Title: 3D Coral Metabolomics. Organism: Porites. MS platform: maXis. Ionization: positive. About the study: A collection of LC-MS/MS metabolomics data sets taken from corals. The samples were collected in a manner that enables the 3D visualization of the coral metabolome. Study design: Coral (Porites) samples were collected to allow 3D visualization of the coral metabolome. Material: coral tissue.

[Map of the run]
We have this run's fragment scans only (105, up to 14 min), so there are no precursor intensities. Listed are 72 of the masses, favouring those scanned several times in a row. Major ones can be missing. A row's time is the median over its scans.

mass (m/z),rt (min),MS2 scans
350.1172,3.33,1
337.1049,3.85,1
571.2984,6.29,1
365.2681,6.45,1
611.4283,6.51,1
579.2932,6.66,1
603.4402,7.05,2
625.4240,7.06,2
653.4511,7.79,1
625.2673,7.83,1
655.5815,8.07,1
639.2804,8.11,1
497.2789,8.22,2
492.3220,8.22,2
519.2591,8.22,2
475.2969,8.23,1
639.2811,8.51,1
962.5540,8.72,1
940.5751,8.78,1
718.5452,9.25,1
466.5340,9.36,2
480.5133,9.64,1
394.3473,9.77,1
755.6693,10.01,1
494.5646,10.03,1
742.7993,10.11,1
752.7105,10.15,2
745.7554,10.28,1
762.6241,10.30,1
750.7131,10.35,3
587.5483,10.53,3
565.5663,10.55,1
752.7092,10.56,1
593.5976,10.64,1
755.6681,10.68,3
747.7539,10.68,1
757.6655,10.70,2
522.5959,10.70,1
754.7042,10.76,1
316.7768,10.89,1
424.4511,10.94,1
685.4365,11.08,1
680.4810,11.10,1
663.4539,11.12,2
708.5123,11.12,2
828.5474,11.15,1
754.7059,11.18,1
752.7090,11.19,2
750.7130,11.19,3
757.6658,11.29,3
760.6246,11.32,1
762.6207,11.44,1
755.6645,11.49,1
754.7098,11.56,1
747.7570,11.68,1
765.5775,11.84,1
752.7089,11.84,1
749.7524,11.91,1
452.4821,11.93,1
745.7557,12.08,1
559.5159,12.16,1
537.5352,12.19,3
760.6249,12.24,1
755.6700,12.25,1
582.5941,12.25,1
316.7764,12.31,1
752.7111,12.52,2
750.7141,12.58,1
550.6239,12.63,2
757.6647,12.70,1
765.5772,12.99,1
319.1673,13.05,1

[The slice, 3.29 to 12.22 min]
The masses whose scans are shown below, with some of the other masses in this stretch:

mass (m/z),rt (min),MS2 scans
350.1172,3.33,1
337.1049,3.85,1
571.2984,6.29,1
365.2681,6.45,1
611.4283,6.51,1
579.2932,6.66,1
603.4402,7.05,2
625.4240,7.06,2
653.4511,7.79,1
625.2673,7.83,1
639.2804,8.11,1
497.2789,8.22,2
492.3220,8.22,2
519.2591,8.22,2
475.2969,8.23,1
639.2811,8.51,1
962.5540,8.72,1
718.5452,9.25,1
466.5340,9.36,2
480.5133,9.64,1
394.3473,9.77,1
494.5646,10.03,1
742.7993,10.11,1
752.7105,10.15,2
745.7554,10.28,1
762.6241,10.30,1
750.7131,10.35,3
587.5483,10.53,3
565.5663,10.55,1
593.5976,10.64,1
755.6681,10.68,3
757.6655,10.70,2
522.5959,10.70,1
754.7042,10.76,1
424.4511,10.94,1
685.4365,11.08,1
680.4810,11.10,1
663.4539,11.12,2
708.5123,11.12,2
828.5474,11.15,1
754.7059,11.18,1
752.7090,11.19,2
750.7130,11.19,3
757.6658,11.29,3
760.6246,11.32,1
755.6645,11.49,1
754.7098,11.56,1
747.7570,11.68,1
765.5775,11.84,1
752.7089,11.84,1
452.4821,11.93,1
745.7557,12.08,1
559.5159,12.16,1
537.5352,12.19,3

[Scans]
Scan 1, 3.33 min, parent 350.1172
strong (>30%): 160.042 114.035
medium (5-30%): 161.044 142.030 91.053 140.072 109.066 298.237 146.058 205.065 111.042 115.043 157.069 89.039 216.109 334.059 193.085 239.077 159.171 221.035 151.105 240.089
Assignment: [M+H]+ of C16H19N3O4S; a weak lead is Ampicillin, CC1(C)SC2C(NC(=O)C(N)c3ccccc3)C(=O)N2C1C(=O)O or something close to it. Confidence 0.57.
Peak assignments:
  m/z 89.039 C7H5+
  m/z 91.053 C7H7+
  m/z 140.072 C7H10NO2+
  m/z 157.069 C8H13OS+
  m/z 160.042 C6H10NO2S+

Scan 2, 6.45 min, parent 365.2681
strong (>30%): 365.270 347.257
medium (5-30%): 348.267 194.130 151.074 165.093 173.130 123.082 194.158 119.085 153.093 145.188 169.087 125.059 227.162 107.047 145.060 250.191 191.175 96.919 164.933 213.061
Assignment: Ion formula probably C22H37O4+. Confidence 0.87.
Peak assignments:
  m/z 119.085 C9H11+
  m/z 125.059 C7H9O2+
  m/z 151.074 C9H11O2+
  m/z 169.087 C9H13O3+
  m/z 347.257 C22H35O3+ (loss of H2O)
  m/z 365.270 C22H37O4+ (precursor)

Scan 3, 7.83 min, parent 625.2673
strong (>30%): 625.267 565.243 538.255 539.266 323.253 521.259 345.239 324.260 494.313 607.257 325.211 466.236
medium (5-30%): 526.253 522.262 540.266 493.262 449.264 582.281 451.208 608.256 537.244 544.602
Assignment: Precursor loses H2O to 607.257, C2H4O2 to 565.243, C3H2O3 to 539.266. Formula candidates: C34H42ClN2O7+ 0.08. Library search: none.

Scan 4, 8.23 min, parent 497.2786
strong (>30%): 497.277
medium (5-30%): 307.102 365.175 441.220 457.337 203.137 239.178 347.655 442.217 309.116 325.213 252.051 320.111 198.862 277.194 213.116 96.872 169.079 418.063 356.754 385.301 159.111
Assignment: Ion formula probably C30H38N2NaO3+. Another ion of the same compound would help confirm this. Some main peaks are unassigned, so the spectrum may be mixed.

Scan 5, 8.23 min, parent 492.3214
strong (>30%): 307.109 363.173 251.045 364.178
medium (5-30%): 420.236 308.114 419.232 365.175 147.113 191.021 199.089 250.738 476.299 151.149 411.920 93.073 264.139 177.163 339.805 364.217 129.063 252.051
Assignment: Ion formula probably C30H42N3O3+. A better scan would help confirm this. Confidence 0.76.
Peak assignments:
  m/z 147.113 C6H15N2O2+
  m/z 151.149 C11H19+
  m/z 177.163 C13H21+
  m/z 264.139 C18H18NO+
  m/z 307.109 C18H15N2O3+
  m/z 363.173 C22H23N2O3+
  m/z 419.232 C26H31N2O3+ (loss of C4H11N)

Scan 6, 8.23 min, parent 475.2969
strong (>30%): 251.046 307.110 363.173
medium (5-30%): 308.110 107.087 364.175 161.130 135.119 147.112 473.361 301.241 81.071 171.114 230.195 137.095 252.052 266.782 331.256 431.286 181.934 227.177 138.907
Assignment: Ion formula probably C28H44O4P+. Confidence 0.60.
Peak assignments:
  m/z 107.087 C8H11+
  m/z 137.095 C9H13O+
  m/z 251.046 C12H12O4P+
  m/z 307.110 C16H20O4P+
  m/z 363.173 C20H28O4P+
Ranked candidates for C28H43O4P [M+H]+:
  29% CC(C)(C)CC(C)(C)c1ccc(OP(=O)(O)Oc2ccc(C(C)(C)CC(C)(C)C)cc2)cc1
  12% bis(4-tert-butylphenyl) 2-ethylhexyl phosphate, CCCCC(CC)COP(=O)(Oc1ccc(C(C)(C)C)cc1)Oc1ccc(C(C)(C)C)cc1
  5% bis(2,4-ditert-butylphenyl) hydrogen phosphate, CC(C)(C)c1ccc(OP(=O)(O)Oc2ccc(C(C)(C)C)cc2C(C)(C)C)c(C(C)(C)C)c1
  3% bis(4-octylphenyl) hydrogen phosphate, CCCCCCCCc1ccc(OP(=O)(O)Oc2ccc(CCCCCCCC)cc2)cc1
  51% none of these

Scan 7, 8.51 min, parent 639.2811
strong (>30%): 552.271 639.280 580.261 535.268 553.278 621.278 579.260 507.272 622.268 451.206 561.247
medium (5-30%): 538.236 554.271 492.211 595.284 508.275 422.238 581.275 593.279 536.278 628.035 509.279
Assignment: Ion formula probably C36H39N4O7+. The call may need more than this one scan.

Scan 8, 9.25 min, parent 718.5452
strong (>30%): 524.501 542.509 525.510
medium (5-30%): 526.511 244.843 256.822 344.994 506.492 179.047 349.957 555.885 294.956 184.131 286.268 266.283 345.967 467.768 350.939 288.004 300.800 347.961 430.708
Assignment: Ion formula probably C39H76NO10+. Confidence 0.84.
Peak assignments:
  m/z 266.283 C18H36N+
  m/z 506.492 C33H64NO2+
  m/z 524.501 C33H66NO3+
Ranked candidates for C39H75NO10 [M+H]+:
  14% CCCCCCCCCCCCCCCC(O)C(COC1OC(C(=O)O)C(O)C(O)C1O)NC(=O)C(O)CCCCCCCCCCCCC
  5% CCCCCCCCCCCCCCCC(O)C(COC1OC(C(=O)OC)C(O)C(O)C1O)NC(=O)C(O)CCCCCCCCCCCC
  81% none of these

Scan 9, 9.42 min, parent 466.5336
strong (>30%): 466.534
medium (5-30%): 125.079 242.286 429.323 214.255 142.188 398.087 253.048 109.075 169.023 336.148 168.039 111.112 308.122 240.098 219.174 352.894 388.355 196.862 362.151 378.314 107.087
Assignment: Ion formula probably C32H68N+. Some main peaks are unassigned, so the spectrum may be mixed.

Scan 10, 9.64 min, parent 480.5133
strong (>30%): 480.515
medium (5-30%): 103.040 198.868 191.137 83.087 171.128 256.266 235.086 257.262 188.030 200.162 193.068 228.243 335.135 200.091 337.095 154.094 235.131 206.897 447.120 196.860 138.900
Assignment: Ion formula probably C32H66NO+.

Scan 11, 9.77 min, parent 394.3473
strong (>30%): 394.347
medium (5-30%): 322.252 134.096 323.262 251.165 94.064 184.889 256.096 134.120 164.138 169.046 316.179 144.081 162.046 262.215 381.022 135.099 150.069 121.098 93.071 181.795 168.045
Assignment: [M+H]+ of C28H43N, probably DODPA, CC(C)(C)CC(C)(C)c1ccc(Nc2ccc(C(C)(C)CC(C)(C)C)cc2)cc1.

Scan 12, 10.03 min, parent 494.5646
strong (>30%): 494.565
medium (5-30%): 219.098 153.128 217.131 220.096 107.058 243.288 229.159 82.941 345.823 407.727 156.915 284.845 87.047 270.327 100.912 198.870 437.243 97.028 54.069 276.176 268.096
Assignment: Ion formula probably C34H72N+. A better scan would help confirm this. Some main peaks are unassigned, so the spectrum may be mixed.

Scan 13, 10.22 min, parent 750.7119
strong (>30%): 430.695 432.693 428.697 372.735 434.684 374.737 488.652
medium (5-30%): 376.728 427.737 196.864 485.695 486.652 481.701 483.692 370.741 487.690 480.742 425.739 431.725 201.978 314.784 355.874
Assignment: Ion formula probably C51H92NO2+. Some main peaks are unassigned, so the spectrum may be mixed.

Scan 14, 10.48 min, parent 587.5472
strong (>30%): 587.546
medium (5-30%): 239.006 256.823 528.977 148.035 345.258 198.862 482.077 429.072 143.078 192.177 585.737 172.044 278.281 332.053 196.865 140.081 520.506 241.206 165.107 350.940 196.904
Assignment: Composition C36H72N2NaO2+; not identified further. Another ion of the same compound would help confirm this.

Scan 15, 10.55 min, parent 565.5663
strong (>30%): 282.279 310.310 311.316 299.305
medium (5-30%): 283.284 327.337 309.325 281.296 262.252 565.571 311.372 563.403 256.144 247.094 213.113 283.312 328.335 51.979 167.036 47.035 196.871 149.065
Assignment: Likely N-[2-(hexadecanoylamino)ethyl]octadecanamide, CCCCCCCCCCCCCCCCCC(=O)NCCNC(=O)CCCCCCCCCCCCCCC or a close isomer (C36H72N2O2, [M+H]+). Confidence 0.74. Likely class: Fatty Acyls.
Peak assignments:
  m/z 262.252 C18H32N+
  m/z 281.296 C18H37N2+
  m/z 282.279 C18H36NO+
  m/z 283.312 C18H39N2+
  m/z 299.305 C18H39N2O+
  m/z 309.325 C20H41N2+
  m/z 310.310 C20H40NO+
  m/z 327.337 C20H43N2O+
  m/z 565.571 C36H73N2O2+ (precursor)

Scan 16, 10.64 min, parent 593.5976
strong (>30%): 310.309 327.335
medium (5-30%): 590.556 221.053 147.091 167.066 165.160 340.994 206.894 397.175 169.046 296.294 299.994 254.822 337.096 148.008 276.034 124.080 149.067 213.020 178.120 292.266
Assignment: Ion formula probably C38H77N2O2+. Some main peaks are unassigned, so the spectrum may be mixed.

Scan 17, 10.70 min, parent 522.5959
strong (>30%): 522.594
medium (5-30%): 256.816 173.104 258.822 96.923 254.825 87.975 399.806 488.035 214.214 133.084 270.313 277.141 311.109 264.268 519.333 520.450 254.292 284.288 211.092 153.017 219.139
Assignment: Ion formula probably C36H76N+. Some main peaks are unassigned, so the spectrum may be mixed.

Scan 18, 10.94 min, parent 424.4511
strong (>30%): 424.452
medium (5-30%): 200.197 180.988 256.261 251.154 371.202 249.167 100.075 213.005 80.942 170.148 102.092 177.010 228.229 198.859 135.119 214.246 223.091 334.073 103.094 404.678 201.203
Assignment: No formula scored well. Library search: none.

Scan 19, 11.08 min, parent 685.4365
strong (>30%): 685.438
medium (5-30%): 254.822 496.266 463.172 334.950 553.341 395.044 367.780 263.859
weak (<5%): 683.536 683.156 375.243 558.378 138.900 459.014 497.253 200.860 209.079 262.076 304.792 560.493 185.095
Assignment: Composition C42H63NaO4P+; not identified further. Another ion of the same compound would help confirm this.

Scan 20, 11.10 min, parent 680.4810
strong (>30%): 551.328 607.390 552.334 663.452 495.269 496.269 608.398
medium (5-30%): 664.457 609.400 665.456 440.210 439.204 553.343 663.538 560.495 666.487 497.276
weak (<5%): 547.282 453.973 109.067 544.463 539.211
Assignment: [M+NH4]+ of C42H63O4P, probably Tris(2,4-di-tert-butylphenyl)phosphate, CC(C)(C)c1ccc(OP(=O)(Oc2ccc(C(C)(C)C)cc2C(C)(C)C)Oc2ccc(C(C)(C)C)cc2C(C)(C)C)c(C(C)(C)C)c1. Confidence 0.78.
Peak assignments:
  m/z 439.204 C26H32O4P+
  m/z 495.269 C30H40O4P+
  m/z 551.328 C34H48O4P+
  m/z 553.343 C34H50O4P+
  m/z 607.390 C38H56O4P+ (loss of C4H11N)
  m/z 663.452 C42H64O4P+ (loss of NH3)
Ranked candidates for C42H63O4P [M+NH4]+:
  78% Tris(2,4-di-tert-butylphenyl)phosphate, CC(C)(C)c1ccc(OP(=O)(Oc2ccc(C(C)(C)C)cc2C(C)(C)C)Oc2ccc(C(C)(C)C)cc2C(C)(C)C)c(C(C)(C)C)c1
  22% none of these

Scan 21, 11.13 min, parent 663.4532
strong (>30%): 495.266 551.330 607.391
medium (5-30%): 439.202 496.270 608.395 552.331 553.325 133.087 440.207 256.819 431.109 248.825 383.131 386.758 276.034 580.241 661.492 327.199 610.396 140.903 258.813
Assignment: Appears at about the same time as scan 20, and the two masses fit one molecule, C42H63O4P, as [M+NH4]+ there and [M+H]+ here. [M+H]+ of C42H63O4P; best candidate, uncertain: Tris(2,4-di-tert-butylphenyl)phosphate, CC(C)(C)c1ccc(OP(=O)(Oc2ccc(C(C)(C)C)cc2C(C)(C)C)Oc2ccc(C(C)(C)C)cc2C(C)(C)C)c(C(C)(C)C)c1. Confidence 0.50.
Peak assignments:
  m/z 439.202 C26H32O4P+
  m/z 495.266 C30H40O4P+
  m/z 551.330 C34H48O4P+
  m/z 607.391 C38H56O4P+ (loss of C4H8)
Ranked candidates for C42H63O4P [M+H]+:
  50% Tris(2,4-di-tert-butylphenyl)phosphate, CC(C)(C)c1ccc(OP(=O)(Oc2ccc(C(C)(C)C)cc2C(C)(C)C)Oc2ccc(C(C)(C)C)cc2C(C)(C)C)c(C(C)(C)C)c1
  5% tris(3,4-ditert-butylphenyl) phosphate, CC(C)(C)c1ccc(OP(=O)(Oc2ccc(C(C)(C)C)c(C(C)(C)C)c2)Oc2ccc(C(C)(C)C)c(C(C)(C)C)c2)cc1C(C)(C)C
  4% tris(3,5-ditert-butylphenyl) phosphate, CC(C)(C)c1cc(OP(=O)(Oc2cc(C(C)(C)C)cc(C(C)(C)C)c2)Oc2cc(C(C)(C)C)cc(C(C)(C)C)c2)cc(C(C)(C)C)c1
  4% tris(2,5-ditert-butylphenyl) phosphate, CC(C)(C)c1ccc(C(C)(C)C)c(OP(=O)(Oc2cc(C(C)(C)C)ccc2C(C)(C)C)Oc2cc(C(C)(C)C)ccc2C(C)(C)C)c1
  37% none of these

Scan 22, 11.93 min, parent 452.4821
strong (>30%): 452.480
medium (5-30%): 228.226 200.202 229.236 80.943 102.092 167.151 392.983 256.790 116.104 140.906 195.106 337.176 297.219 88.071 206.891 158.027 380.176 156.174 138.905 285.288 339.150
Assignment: Ion formula probably C30H62NO+. A better scan would help confirm this.

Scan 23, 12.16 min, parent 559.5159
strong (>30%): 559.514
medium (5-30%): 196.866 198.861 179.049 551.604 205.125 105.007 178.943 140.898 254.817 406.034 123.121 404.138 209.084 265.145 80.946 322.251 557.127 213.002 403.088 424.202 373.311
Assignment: Ion formula probably C34H68N2NaO2+. Another ion of the same compound would help confirm this.

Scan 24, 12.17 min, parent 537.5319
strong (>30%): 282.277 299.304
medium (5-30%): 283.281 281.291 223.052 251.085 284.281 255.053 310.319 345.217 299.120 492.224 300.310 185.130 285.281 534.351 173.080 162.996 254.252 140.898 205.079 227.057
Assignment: Ion formula probably C34H69N2O2+. A better scan would help confirm this.

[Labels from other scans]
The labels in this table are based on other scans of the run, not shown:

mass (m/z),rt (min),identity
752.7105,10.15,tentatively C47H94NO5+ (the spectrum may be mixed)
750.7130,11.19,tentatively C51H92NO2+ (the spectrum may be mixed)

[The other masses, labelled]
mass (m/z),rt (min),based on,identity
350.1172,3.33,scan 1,"tentatively Ampicillin or an isomer, C16H19N3O4S [M+H]+"
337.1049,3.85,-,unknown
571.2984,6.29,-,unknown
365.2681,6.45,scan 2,tentatively C22H37O4+
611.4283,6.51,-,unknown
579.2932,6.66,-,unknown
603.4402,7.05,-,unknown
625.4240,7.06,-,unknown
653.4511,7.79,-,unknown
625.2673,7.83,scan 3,unknown
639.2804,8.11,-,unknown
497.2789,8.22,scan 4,tentatively C30H38N2NaO3+ (the spectrum may be mixed)
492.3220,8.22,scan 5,tentatively C30H42N3O3+
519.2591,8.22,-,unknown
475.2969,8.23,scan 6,tentatively C28H44O4P+
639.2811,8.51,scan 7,tentatively C36H39N4O7+
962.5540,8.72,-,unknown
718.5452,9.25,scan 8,tentatively C39H76NO10+
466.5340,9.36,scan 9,tentatively C32H68N+ (the spectrum may be mixed)
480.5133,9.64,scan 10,tentatively C32H66NO+
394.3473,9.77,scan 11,"likely DODPA, C28H43N [M+H]+, usually a lab contaminant"
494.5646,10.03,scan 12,tentatively C34H72N+ (the spectrum may be mixed)
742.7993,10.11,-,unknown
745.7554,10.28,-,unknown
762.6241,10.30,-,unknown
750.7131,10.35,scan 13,tentatively C51H92NO2+ (the spectrum may be mixed)
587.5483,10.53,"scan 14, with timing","probably [M+Na]+ of the molecule that gives 565.5663 (likely N-[2-(hexadecanoylamino)ethyl]octadecanamide or an isomer), usually a lab contaminant"
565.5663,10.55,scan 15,"likely N-[2-(hexadecanoylamino)ethyl]octadecanamide or an isomer, C36H72N2O2 [M+H]+, usually a lab contaminant"
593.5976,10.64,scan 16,tentatively C38H77N2O2+ (the spectrum may be mixed)
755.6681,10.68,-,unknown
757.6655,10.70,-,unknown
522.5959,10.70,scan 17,tentatively C36H76N+ (the spectrum may be mixed)
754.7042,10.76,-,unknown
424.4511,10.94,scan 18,unknown
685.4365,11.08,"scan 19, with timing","probably [M+Na]+ of the molecule that gives 680.4810 (likely Tris(2,4-di-tert-butylphenyl)phosphate), usually a lab contaminant"
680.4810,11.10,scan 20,"likely Tris(2,4-di-tert-butylphenyl)phosphate, C42H63O4P [M+NH4]+, usually a lab contaminant"
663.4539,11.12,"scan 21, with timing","probably [M+H]+ of the molecule that gives 680.4810 (likely Tris(2,4-di-tert-butylphenyl)phosphate), usually a lab contaminant"
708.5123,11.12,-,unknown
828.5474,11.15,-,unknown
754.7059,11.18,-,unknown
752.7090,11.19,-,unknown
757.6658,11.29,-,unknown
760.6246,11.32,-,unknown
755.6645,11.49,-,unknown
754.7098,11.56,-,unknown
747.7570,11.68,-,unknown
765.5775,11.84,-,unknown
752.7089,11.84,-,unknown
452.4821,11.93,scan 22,tentatively C30H62NO+
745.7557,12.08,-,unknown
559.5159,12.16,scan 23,tentatively C34H68N2NaO2+
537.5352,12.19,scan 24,tentatively C34H69N2O2+

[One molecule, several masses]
- At 10.55 min, 2 masses probably come from one molecule, likely N-[2-(hexadecanoylamino)ethyl]octadecanamide or an isomer (C36H72N2O2), usually a lab contaminant: 565.5663 [M+H]+ and 587.5483 [M+Na]+.
- At 11.10 min, 3 masses probably come from one molecule, likely Tris(2,4-di-tert-butylphenyl)phosphate (C42H63O4P), usually a lab contaminant: 680.4810 [M+NH4]+, 663.4539 [M+H]+ and 685.4365 [M+Na]+.